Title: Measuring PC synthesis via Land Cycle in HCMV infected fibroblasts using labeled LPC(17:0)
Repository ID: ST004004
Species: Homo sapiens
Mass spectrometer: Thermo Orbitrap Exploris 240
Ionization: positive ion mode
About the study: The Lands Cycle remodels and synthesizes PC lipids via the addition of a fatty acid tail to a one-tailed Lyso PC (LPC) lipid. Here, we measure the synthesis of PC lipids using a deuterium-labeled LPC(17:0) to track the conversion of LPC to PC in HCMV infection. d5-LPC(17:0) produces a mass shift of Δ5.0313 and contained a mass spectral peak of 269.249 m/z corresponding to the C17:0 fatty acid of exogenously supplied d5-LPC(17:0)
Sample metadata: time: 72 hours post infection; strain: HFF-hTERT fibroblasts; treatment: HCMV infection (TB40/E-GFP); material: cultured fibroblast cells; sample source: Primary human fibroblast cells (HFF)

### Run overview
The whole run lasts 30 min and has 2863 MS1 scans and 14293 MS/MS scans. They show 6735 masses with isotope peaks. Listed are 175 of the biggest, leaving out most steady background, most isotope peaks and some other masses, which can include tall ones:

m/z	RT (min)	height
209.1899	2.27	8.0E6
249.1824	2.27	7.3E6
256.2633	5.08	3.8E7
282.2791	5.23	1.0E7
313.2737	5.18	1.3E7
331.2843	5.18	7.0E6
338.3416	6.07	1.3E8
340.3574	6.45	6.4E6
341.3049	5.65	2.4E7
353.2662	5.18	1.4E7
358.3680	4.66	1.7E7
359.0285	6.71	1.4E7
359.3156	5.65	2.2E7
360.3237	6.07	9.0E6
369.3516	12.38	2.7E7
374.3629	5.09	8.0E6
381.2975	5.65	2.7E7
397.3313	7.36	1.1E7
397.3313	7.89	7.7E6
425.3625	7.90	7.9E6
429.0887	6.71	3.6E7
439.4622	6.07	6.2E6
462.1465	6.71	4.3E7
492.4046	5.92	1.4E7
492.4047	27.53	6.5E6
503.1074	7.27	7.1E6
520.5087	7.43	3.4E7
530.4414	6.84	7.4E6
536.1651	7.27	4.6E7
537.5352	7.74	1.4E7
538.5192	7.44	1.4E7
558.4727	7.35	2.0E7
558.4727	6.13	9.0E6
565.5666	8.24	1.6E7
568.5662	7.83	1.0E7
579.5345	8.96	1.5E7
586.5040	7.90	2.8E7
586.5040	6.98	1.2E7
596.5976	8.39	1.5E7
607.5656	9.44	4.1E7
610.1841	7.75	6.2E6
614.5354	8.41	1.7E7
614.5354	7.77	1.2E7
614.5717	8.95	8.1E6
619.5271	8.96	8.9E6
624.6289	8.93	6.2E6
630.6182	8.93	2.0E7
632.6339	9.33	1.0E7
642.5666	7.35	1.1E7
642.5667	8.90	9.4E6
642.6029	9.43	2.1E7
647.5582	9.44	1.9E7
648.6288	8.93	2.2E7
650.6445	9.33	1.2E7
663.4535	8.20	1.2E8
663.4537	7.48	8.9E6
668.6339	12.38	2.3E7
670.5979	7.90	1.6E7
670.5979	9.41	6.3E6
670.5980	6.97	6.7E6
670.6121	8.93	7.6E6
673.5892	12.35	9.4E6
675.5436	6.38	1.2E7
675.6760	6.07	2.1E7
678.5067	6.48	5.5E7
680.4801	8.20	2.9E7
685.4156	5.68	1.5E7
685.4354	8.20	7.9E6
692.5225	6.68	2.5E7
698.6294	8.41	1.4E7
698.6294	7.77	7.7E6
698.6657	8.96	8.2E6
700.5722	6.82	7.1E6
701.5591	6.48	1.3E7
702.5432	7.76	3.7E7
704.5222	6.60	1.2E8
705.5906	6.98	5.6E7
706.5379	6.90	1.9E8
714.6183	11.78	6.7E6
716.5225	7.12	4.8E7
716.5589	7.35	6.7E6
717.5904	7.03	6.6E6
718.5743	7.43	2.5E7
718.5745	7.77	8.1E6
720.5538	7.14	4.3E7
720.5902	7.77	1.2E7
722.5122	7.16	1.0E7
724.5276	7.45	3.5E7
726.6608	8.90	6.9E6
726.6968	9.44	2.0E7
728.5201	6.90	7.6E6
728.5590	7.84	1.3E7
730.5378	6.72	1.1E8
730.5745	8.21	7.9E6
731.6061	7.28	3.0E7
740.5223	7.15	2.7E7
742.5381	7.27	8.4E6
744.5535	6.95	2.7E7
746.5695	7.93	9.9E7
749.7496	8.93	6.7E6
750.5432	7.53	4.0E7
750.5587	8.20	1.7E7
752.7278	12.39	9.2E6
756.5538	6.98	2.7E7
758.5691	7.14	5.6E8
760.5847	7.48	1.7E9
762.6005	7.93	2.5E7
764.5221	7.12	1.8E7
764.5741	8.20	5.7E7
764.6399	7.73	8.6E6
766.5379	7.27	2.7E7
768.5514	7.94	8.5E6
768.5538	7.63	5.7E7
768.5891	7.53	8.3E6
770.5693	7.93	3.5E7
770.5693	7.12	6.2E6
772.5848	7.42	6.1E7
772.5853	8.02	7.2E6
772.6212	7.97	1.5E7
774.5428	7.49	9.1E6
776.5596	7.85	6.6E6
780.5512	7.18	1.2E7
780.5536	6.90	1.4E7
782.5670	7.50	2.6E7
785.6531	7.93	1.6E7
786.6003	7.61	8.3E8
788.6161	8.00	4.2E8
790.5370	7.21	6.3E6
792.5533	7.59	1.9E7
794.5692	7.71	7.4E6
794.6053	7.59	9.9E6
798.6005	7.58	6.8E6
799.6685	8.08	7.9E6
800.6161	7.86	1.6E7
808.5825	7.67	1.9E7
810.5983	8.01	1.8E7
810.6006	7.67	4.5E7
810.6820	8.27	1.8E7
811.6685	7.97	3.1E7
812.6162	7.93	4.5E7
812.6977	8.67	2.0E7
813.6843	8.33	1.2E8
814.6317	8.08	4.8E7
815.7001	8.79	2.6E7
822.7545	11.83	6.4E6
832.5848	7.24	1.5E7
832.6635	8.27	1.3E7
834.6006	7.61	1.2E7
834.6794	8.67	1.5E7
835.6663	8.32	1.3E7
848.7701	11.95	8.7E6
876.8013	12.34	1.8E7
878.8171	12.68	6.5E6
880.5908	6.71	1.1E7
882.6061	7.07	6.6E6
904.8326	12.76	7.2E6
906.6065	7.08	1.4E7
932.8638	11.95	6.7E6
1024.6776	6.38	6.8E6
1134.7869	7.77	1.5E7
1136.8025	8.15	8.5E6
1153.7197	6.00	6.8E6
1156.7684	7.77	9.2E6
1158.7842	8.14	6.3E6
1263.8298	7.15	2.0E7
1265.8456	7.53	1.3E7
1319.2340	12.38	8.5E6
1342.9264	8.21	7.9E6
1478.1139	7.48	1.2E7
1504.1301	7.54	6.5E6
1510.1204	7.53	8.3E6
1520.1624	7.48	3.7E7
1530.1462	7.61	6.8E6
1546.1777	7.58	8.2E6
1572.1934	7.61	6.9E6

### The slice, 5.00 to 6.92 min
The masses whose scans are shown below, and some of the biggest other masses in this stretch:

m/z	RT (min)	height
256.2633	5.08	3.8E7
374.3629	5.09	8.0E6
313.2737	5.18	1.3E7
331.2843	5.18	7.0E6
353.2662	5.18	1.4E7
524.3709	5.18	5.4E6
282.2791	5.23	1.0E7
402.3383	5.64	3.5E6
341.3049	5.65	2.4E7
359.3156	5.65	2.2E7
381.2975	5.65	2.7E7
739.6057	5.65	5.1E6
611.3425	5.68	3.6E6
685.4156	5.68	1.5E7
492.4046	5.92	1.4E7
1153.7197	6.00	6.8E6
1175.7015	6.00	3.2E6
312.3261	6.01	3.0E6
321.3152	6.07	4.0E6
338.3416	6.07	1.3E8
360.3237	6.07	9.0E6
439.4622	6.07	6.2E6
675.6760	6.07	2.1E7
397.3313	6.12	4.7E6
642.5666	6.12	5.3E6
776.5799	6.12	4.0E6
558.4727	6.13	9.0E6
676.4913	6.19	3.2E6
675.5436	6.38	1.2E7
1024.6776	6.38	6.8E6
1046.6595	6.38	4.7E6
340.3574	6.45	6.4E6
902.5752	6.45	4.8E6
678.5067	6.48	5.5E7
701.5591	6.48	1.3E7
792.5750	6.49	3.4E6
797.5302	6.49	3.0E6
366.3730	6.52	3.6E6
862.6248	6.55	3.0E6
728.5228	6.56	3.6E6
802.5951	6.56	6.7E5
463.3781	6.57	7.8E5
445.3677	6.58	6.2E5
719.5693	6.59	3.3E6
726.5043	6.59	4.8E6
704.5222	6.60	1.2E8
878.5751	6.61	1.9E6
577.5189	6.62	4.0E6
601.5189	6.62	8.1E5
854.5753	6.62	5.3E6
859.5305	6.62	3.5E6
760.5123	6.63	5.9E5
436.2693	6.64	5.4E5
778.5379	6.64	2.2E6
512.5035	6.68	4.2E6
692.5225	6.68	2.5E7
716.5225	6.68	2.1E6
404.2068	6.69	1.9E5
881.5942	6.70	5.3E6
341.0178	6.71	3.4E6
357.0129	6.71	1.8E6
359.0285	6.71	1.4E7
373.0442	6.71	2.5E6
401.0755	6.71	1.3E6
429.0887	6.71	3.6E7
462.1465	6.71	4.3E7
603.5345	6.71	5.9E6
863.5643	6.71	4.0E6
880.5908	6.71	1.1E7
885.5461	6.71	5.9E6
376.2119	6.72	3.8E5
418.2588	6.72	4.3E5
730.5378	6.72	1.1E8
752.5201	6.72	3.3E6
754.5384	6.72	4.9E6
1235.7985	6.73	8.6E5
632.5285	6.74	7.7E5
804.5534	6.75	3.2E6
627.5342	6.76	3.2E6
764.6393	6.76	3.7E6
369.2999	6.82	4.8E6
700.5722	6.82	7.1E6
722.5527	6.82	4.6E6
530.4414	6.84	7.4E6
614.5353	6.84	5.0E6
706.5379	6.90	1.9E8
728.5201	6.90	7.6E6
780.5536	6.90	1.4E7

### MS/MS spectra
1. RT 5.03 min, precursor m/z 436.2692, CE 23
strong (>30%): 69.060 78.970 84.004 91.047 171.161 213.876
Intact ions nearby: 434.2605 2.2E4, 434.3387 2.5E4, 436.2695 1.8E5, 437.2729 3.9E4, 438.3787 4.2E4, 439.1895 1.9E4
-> Best ion formula, uncertain: C24H38NO6+. Much of the strong signal is not assigned to this ion.

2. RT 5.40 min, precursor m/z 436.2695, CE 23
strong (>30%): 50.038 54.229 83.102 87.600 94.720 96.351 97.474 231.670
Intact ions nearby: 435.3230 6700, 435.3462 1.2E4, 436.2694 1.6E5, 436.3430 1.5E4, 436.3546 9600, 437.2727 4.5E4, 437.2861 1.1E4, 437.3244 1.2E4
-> Best ion formula, uncertain: C24H38NO6+. A better scan would help confirm this. Much of the strong signal is not assigned to this ion.

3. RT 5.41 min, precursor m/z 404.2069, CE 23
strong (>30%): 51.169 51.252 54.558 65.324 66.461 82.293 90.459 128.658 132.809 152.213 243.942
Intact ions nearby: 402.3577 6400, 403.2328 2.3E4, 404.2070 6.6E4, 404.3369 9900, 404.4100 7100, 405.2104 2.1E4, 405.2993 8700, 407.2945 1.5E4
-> Best ion formula, uncertain: C22H30NO6+. A better scan would help confirm this. Much of the strong signal is not assigned to this ion.

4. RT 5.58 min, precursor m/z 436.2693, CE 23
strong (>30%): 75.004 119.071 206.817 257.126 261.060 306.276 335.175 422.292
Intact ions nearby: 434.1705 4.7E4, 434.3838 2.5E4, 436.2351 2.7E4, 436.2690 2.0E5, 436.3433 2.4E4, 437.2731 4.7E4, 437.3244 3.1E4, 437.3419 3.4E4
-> Best ion formula, uncertain: C24H38NO6+. A better scan would help confirm this.

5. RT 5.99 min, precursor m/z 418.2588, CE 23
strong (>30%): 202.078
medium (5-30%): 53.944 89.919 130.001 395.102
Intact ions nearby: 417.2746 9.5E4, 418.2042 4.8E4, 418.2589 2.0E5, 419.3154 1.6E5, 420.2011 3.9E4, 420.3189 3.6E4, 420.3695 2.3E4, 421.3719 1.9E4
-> Best ion formula, uncertain: C24H36NO5+.
Peak formulas, by exact mass: 202.078 C16H10+•

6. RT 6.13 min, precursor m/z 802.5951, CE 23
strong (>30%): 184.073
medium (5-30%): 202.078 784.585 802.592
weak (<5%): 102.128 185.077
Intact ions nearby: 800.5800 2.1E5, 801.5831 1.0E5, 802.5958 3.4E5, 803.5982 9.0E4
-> Probably PC 36:2;O, C44H84NO9P, as [M+H]+.
Peak formulas, by exact mass: 184.073 C5H15NO4P+; 784.585 C44H83NO8P+ (H2O lost); 802.592 C44H85NO9P+ (precursor)

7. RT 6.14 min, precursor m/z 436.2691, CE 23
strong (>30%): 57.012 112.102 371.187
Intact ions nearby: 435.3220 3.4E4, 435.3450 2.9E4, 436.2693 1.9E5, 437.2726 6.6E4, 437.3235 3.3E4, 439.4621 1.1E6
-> Best ion formula, uncertain: C24H38NO6+. This ion alone may not settle the call.

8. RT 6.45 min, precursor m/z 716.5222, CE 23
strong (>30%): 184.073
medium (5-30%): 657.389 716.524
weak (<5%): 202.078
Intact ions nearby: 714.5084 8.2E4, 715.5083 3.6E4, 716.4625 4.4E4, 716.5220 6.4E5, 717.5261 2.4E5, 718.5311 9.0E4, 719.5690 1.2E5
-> C39H75NO8P+; most likely C39H74NO8P as [M+H]+. No structure assigned. Likely class: Glycerophospholipids.
Peak formulas, by exact mass: 184.073 C5H15NO4P+; 716.524 C39H75NO8P+ (precursor)

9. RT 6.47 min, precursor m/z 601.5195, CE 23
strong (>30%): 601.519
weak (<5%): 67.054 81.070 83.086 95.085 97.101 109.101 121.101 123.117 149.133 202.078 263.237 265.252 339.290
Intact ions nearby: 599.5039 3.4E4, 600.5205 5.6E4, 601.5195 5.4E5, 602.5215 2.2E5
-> Ion formula C39H69O4+; adduct and structure open. Likely class: Glycerolipids.
Peak formulas, by exact mass: 67.054 C5H7+; 81.070 C6H9+; 83.086 C6H11+; 95.085 C7H11+; 97.101 C7H13+; 109.101 C8H13+; 121.101 C9H13+; 123.117 C9H15+; 149.133 C11H17+; 263.237 C18H31O+; 265.252 C18H33O+; 339.290 C21H39O3+; 601.519 C39H69O4+ (precursor)

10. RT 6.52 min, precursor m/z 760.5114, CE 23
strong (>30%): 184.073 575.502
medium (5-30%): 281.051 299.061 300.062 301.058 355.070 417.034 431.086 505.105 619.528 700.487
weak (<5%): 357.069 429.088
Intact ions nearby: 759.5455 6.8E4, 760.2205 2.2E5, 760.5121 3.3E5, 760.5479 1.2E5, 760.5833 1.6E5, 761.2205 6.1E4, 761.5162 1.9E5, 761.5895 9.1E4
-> [M+H]+ of PS 34:2, C40H74NO10P.
Peak formulas, by exact mass: 184.073 C5H15NO4P+; 575.502 C37H67O4+; 619.528 C39H71O5+

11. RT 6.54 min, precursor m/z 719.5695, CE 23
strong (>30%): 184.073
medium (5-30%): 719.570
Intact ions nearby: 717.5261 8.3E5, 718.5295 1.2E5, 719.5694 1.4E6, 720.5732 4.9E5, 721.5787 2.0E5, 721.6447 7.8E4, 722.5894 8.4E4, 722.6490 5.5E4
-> C39H80N2O7P+; most likely C39H79N2O7P as [M+H]+. No structure assigned.
Peak formulas, by exact mass: 184.073 C5H15NO4P+; 719.570 C39H80N2O7P+ (precursor)

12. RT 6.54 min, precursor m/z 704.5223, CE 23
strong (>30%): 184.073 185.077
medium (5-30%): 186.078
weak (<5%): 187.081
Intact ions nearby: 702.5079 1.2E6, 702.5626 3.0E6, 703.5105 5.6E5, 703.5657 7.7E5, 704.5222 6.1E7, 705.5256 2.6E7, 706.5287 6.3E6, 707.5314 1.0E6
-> [M+H]+ of PC 30:1, C38H74NO8P. This ion alone may not settle the call.
Peak formulas, by exact mass: 184.073 C5H15NO4P+

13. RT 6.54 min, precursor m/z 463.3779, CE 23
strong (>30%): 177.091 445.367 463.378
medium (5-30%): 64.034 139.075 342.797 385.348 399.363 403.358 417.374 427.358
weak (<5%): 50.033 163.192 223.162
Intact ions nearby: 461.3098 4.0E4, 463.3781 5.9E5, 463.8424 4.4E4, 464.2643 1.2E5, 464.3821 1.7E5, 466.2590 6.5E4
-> C29H51O4+; most likely C29H50O4 as [M+H]+. No structure assigned.
Peak formulas, by exact mass: 139.075 C8H11O2+; 177.091 C11H13O2+; 399.363 C28H47O+ (CH2O2 + H2O lost); 403.358 C27H47O2+ (C2H4O2 lost); 417.374 C28H49O2+ (CH2O2 lost); 427.358 C29H47O2+ (2 H2O lost); 445.367 C29H49O3+ (H2O lost); 463.378 C29H51O4+ (precursor)
Possible structures for C29H50O4 [M+H]+ (probability): CC1=C(C)C(=O)C2(CCC(C)(O)CCCC(C)CCCC(C)CCCC(C)C)OC2(C)C1=O 0.12; Alpha-Tocospiro A, CC(=O)C1(O)C(C)=C(C)C(=O)C12CCC(C)(CCCC(C)CCCC(C)CCCC(C)C)O2 0.11; CC1=C(CCC(C)(O)CCCC(C)CCCC(C)CCCC(C)C)C(=O)C2(C)OC2(C)C1=O 0.11; CC(=O)C12OC(C)(CCCC(C)CCCC(C)CCCC(C)C)CCC1(O)C(=O)C(C)=C2C 0.05; CC1=C2CCC(C)(CCCC(C)CCCC(C)CCCC(C)C)OC23OC3(C)C(C)(O)C1=O 0.03; none of these 0.58

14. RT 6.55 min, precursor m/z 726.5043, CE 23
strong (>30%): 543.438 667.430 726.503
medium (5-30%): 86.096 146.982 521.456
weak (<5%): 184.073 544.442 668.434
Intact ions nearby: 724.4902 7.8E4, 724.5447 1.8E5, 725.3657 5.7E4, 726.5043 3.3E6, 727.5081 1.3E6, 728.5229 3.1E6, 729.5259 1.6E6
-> Elutes with scan 12, and together they fit one molecule, C38H74NO8P, as [M+H]+ there and [M+Na]+ here. That would make the ion C38H74NNaO8P+.
Peak formulas, by exact mass: 86.096 C5H12N+; 146.982 C2H5NaO4P+; 521.456 C33H61O4+; 543.438 C33H60NaO4+; 667.430 C35H65NaO8P+ (C3H9N lost); 726.503 C38H74NNaO8P+ (precursor)

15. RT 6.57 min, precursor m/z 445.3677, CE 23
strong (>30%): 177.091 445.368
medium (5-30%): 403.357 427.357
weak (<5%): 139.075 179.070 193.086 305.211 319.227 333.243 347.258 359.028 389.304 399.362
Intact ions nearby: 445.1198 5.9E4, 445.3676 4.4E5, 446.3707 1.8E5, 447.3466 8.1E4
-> Comes out with scan 13, and together they fit one molecule, C29H50O4, as [M+H]+ there and [M+H-H2O]+ here. So this ion is probably C29H49O3+.
Peak formulas, by exact mass: 139.075 C8H11O2+; 177.091 C11H13O2+; 179.070 C10H11O3+; 193.086 C11H13O3+; 305.211 C19H29O3+; 319.227 C20H31O3+; 333.243 C21H33O3+; 347.258 C22H35O3+ (C7H14 lost); 389.304 C25H41O3+ (C4H8 lost); 399.362 C28H47O+ (CH2O2 lost); 403.357 C27H47O2+ (C2H2O lost); 427.357 C29H47O2+ (H2O lost); 445.368 C29H49O3+ (precursor)

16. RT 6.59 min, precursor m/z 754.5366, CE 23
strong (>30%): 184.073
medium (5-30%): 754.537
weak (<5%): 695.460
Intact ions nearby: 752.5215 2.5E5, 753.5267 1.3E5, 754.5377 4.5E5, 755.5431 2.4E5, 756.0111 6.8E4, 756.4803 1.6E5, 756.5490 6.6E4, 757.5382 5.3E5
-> Best ion formula, uncertain: C42H77NO8P+.
Peak formulas, by exact mass: 184.073 C5H15NO4P+; 754.537 C42H77NO8P+ (precursor)

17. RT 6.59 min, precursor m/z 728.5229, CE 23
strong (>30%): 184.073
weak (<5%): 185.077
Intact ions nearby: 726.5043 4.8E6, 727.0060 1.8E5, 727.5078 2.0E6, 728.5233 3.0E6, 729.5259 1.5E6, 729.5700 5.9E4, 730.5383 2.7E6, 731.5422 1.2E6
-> C40H75NO8P+; most likely C40H74NO8P as [M+H]+. No structure assigned. Likely class: Glycerophospholipids.
Peak formulas, by exact mass: 184.073 C5H15NO4P+

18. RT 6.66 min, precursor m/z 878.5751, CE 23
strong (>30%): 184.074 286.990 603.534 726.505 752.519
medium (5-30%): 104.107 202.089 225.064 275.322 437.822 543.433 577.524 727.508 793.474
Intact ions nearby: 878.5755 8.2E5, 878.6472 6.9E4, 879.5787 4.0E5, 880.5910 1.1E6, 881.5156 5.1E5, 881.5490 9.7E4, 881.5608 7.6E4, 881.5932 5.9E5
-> Best ion formula, uncertain: C45H85NO13P+. This ion alone may not settle the call.
Peak formulas, by exact mass: 184.074 C5H15NO4P+; 225.064 C10H11NO5+•; 603.534 C39H71O4+; 793.474 C39H72NO13P+•

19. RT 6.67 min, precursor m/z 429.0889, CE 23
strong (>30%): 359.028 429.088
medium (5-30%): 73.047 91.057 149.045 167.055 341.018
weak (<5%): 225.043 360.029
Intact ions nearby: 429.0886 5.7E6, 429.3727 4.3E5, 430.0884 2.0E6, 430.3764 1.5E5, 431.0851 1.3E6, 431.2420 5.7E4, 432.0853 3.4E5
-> Likely siloxane background ion.

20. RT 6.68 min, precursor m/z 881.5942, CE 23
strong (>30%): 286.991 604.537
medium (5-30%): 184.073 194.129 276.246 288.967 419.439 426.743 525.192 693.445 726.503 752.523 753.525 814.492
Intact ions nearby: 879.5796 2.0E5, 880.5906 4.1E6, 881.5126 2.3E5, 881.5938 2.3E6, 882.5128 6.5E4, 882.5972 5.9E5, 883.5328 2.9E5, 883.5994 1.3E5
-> Best ion formula, uncertain: C45H87NO13P+. The selected precursor is its M+1 isotope peak.

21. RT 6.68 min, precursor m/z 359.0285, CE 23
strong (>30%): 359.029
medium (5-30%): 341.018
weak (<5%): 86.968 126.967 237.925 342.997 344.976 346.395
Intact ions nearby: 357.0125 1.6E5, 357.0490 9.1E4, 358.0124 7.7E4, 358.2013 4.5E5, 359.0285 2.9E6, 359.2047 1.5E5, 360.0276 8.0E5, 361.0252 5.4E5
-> Likely siloxane background ion.

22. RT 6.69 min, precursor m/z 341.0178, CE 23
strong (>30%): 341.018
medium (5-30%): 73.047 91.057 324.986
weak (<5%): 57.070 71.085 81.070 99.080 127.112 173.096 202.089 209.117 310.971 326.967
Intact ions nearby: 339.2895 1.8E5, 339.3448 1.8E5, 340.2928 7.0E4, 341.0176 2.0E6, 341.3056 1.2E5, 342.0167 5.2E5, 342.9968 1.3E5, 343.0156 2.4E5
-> No confident formula. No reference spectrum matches.

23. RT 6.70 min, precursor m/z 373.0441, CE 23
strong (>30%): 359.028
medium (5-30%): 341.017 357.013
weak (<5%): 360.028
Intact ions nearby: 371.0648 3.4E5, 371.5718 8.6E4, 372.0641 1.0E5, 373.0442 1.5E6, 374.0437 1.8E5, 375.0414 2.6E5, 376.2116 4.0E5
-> Likely siloxane background ion.

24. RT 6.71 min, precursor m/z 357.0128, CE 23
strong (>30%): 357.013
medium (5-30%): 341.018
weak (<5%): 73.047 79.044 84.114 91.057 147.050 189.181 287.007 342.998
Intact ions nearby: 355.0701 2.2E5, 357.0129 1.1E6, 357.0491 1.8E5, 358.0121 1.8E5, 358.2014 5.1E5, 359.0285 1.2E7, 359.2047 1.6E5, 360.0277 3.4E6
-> Likely siloxane background ion.

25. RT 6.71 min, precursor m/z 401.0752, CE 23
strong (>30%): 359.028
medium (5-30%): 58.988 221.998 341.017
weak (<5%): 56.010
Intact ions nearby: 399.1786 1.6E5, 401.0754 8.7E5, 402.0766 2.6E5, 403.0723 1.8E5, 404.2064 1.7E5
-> Likely siloxane background ion. A better scan would help confirm this.

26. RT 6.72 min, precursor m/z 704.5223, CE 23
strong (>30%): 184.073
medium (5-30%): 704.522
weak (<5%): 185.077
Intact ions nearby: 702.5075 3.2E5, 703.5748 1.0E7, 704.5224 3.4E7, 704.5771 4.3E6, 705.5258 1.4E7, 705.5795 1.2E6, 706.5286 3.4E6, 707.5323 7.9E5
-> [M+H]+ of PC 30:1, C38H74NO8P.
Peak formulas, by exact mass: 184.073 C5H15NO4P+; 704.522 C38H75NO8P+ (precursor)

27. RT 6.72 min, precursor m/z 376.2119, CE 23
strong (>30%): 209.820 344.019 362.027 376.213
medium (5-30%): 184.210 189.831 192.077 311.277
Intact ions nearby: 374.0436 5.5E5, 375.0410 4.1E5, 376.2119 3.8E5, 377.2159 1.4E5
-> Best ion formula, uncertain: C21H30NO5+. This ion alone may not settle the call. Much of the strong signal is not assigned to this ion.

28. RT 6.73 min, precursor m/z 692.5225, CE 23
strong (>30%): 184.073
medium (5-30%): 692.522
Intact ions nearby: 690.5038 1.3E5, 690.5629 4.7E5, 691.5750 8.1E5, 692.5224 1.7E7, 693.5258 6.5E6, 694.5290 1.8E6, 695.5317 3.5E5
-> C37H75NO8P+; most likely C37H74NO8P as [M+H]+. No structure assigned. Likely class: Glycerophospholipids. A better scan would help confirm this.
Peak formulas, by exact mass: 184.073 C5H15NO4P+; 692.522 C37H75NO8P+ (precursor)

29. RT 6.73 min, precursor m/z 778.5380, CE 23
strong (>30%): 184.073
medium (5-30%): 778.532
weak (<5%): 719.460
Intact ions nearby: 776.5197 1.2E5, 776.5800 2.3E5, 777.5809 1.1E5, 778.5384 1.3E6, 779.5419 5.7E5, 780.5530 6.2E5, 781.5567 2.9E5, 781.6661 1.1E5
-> C44H77NO8P+; most likely C44H76NO8P as [M+H]+. No structure assigned. Likely class: Glycerophospholipids.
Peak formulas, by exact mass: 184.073 C5H15NO4P+; 778.532 C44H77NO8P+ (precursor)

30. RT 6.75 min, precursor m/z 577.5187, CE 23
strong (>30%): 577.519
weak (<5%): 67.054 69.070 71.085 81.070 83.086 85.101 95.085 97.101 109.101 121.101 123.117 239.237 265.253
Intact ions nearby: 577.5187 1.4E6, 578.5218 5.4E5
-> Ion formula C37H69O4+; adduct and structure open. Likely class: Glycerolipids.
Peak formulas, by exact mass: 67.054 C5H7+; 69.070 C5H9+; 71.085 C5H11+; 81.070 C6H9+; 83.086 C6H11+; 85.101 C6H13+; 95.085 C7H11+; 97.101 C7H13+; 109.101 C8H13+; 121.101 C9H13+; 123.117 C9H15+; 239.237 C16H31O+; 265.253 C18H33O+; 577.519 C37H69O4+ (precursor)

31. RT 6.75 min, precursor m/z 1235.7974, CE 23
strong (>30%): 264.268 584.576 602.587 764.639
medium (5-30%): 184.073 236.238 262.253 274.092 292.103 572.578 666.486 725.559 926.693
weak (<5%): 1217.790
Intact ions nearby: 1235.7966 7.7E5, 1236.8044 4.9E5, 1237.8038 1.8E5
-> Ion formula C63H115N2O21+; adduct and structure open. Much of the strong signal is not assigned to this ion.

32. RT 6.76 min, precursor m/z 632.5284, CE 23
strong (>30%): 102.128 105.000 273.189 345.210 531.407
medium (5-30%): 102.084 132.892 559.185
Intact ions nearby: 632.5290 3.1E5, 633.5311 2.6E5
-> Tentative formulas, best first: C36H74NO5S+, score 0.13. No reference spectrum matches.

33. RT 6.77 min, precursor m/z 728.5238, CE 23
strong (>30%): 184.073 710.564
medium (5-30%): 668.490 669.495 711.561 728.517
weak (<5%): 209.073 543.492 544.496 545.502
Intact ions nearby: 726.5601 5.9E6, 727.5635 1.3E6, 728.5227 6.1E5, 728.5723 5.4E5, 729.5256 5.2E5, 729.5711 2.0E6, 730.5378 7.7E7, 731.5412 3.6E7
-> [M+H]+ of PC 32:3, C40H74NO8P (rule-based lipid annotation).
Peak formulas, by exact mass: 184.073 C5H15NO4P+; 728.517 C40H75NO8P+ (precursor)

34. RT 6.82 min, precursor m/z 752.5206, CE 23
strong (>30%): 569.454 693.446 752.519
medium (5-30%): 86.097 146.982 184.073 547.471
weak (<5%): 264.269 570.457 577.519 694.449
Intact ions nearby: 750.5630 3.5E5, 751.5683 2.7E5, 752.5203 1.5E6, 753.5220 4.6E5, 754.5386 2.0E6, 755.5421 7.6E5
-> C40H76NNaO8P+; most likely C40H76NO8P as [M+Na]+. No structure assigned. Likely class: Glycerophospholipids.
Peak formulas, by exact mass: 86.097 C5H12N+; 146.982 C2H5NaO4P+; 547.471 C35H63O4+; 693.446 C37H67NaO8P+ (C3H9N lost); 752.519 C40H76NNaO8P+ (precursor)

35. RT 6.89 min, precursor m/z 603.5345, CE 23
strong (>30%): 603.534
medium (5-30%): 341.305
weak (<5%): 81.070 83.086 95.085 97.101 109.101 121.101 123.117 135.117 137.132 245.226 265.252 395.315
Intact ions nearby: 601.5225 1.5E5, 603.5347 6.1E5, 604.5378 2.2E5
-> Ion formula C39H71O4+; adduct and structure open. Likely class: Glycerolipids.
Peak formulas, by exact mass: 81.070 C6H9+; 83.086 C6H11+; 95.085 C7H11+; 97.101 C7H13+; 109.101 C8H13+; 121.101 C9H13+; 123.117 C9H15+; 135.117 C10H15+; 137.132 C10H17+; 245.226 C18H29+; 265.252 C18H33O+; 341.305 C21H41O3+; 395.315 C24H43O4+; 603.534 C39H71O4+ (precursor)

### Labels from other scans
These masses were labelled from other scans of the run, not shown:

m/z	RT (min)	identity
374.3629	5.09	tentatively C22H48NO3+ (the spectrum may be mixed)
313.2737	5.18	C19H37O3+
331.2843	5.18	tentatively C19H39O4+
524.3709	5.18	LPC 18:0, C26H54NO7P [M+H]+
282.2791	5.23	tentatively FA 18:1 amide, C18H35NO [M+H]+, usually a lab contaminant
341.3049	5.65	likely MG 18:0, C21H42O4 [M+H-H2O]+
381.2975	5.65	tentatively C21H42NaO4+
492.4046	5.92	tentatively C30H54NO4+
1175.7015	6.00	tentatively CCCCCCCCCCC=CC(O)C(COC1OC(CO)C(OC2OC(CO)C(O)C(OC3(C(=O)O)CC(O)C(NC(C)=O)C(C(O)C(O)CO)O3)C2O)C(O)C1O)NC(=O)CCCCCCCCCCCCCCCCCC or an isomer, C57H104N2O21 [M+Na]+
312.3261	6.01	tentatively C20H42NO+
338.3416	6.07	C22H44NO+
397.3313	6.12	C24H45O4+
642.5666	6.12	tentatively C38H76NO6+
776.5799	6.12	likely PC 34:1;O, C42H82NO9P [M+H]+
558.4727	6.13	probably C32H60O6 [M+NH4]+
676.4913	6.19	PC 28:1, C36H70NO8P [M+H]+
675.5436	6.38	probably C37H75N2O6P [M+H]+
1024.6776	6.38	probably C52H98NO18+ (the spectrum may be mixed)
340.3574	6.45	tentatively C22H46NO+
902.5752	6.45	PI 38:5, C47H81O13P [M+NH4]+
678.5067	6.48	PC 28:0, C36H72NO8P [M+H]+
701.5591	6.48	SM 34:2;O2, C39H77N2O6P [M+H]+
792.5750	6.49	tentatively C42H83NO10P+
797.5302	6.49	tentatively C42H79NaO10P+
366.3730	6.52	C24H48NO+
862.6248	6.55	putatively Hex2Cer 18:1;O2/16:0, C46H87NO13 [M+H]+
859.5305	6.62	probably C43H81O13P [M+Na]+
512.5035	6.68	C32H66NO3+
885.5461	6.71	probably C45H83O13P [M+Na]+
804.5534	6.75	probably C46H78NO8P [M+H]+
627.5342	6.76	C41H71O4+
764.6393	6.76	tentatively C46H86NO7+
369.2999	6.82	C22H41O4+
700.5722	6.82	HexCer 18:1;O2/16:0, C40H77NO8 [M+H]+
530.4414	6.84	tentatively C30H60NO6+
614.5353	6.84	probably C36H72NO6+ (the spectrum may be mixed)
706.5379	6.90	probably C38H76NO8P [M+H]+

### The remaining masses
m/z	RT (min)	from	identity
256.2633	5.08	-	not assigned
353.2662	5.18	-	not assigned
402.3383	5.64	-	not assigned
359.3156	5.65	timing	probably [M+H]+ of the molecule that gives 381.2975 (tentatively C21H42O4)
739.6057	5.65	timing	probably [2M+Na]+ of the molecule that gives 341.3049 (likely MG 18:0)
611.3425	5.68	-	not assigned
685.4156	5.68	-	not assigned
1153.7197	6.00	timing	probably [M+H]+ of the molecule that gives 1175.7015 (C57H104N2O21)
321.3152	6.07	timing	probably [M+H-NH3]+ of the molecule that gives 338.3416 (C22H43NO)
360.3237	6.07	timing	probably [M+Na]+ of the molecule that gives 338.3416 (C22H43NO)
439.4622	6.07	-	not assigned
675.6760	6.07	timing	probably [2M+H]+ of the molecule that gives 338.3416 (C22H43NO)
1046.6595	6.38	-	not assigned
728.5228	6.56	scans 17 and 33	PC 32:3, C40H74NO8P [M+H]+
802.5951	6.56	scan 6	likely PC 36:2;O, C44H84NO9P [M+H]+
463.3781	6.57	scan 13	probably C29H50O4 [M+H]+
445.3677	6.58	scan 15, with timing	probably [M+H-H2O]+ of the molecule that gives 463.3781 (C29H50O4)
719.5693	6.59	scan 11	probably C39H79N2O7P [M+H]+
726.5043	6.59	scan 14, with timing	probably [M+Na]+ of the molecule that gives 704.5222 (likely PC 30:1)
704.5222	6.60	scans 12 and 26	likely PC 30:1, C38H74NO8P [M+H]+
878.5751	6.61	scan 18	tentatively C45H85NO13P+
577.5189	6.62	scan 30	C37H69O4+
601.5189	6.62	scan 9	C39H69O4+
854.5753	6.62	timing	probably [M+NH4]+ of the molecule that gives 859.5305 (C43H81O13P)
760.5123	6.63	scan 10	PS 34:2, C40H74NO10P [M+H]+
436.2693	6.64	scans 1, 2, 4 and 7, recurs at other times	tentatively C24H38NO6+ (the spectrum may be mixed) (perhaps background, or a peak's tail)
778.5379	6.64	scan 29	probably C44H76NO8P [M+H]+
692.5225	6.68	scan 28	probably C37H74NO8P [M+H]+
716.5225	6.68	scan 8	probably C39H74NO8P [M+H]+
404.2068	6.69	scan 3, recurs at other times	tentatively C22H30NO6+ (the spectrum may be mixed) (perhaps background, or a peak's tail)
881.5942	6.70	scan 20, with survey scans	probably an isotope peak of 880.5908
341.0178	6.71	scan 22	not assigned
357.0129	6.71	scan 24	probably a siloxane background ion
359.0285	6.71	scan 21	probably a siloxane background ion
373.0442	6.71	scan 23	probably a siloxane background ion
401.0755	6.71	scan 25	probably a siloxane background ion
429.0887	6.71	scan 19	probably a siloxane background ion
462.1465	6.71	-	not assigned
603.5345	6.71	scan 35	C39H71O4+
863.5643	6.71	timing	probably [M+H]+ of the molecule that gives 885.5461 (C45H83O13P)
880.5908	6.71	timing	probably [M+NH4]+ of the molecule that gives 885.5461 (C45H83O13P)
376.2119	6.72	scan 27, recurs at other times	tentatively C21H30NO5+ (the spectrum may be mixed) (perhaps background, or a peak's tail)
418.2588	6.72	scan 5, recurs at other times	tentatively C24H36NO5+ (perhaps background, or a peak's tail)
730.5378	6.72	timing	probably [M+H]+ of the molecule that gives 752.5201 (C40H76NO8P)
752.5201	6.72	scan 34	probably C40H76NO8P [M+Na]+
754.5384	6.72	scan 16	tentatively C42H77NO8P+
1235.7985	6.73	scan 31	probably C63H115N2O21+ (the spectrum may be mixed)
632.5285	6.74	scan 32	not assigned
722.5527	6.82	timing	probably [M+Na]+ of the molecule that gives 700.5722 (HexCer 18:1;O2/16:0)
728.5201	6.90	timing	probably [M+Na]+ of the molecule that gives 706.5379 (C38H76NO8P)
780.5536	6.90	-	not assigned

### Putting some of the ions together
- At 5.65 min, 2 masses probably come from one molecule, likely MG 18:0 (C21H42O4): 341.3049 [M+H-H2O]+ and 739.6057 [2M+Na]+.
- At 5.65 min, 2 masses probably come from one molecule, C21H42O4: 381.2975 [M+Na]+ and 359.3156 [M+H]+.
- At 6.00 min, 2 masses probably come from one molecule, tentatively CCCCCCCCCCC=CC(O)C(COC1OC(CO)C(OC2OC(CO)C(O)C(OC3(C(=O)O)CC(O)C(NC(C)=O)C(C(O)C(O)CO)O3)C2O)C(O)C1O)NC(=O)CCCCCCCCCCCCCCCCCC or an isomer (C57H104N2O21): 1175.7015 [M+Na]+ and 1153.7197 [M+H]+.
- At 6.07 min, 4 masses probably come from one molecule, C22H43NO: 338.3416 [M+H]+, 360.3237 [M+Na]+, 675.6760 [2M+H]+ and 321.3152 [M+H-NH3]+.
- At 6.57 min, 2 masses probably come from one molecule, C29H50O4: 463.3781 [M+H]+ and 445.3677 [M+H-H2O]+.
- At 6.60 min, 2 masses probably come from one molecule, likely PC 30:1 (C38H74NO8P): 704.5222 [M+H]+ and 726.5043 [M+Na]+.
- At 6.62 min, 2 masses probably come from one molecule, C43H81O13P: 859.5305 [M+Na]+ and 854.5753 [M+NH4]+.
- At 6.71 min, 3 masses probably come from one molecule, C45H83O13P: 885.5461 [M+Na]+, 863.5643 [M+H]+ and 880.5908 [M+NH4]+.
- At 6.72 min, 2 masses probably come from one molecule, C40H76NO8P: 752.5201 [M+Na]+ and 730.5378 [M+H]+.
- At 6.82 min, 2 masses probably come from one molecule, HexCer 18:1;O2/16:0 (C40H77NO8): 700.5722 [M+H]+ and 722.5527 [M+Na]+.
- At 6.90 min, 2 masses probably come from one molecule, C38H76NO8P: 706.5379 [M+H]+ and 728.5201 [M+Na]+.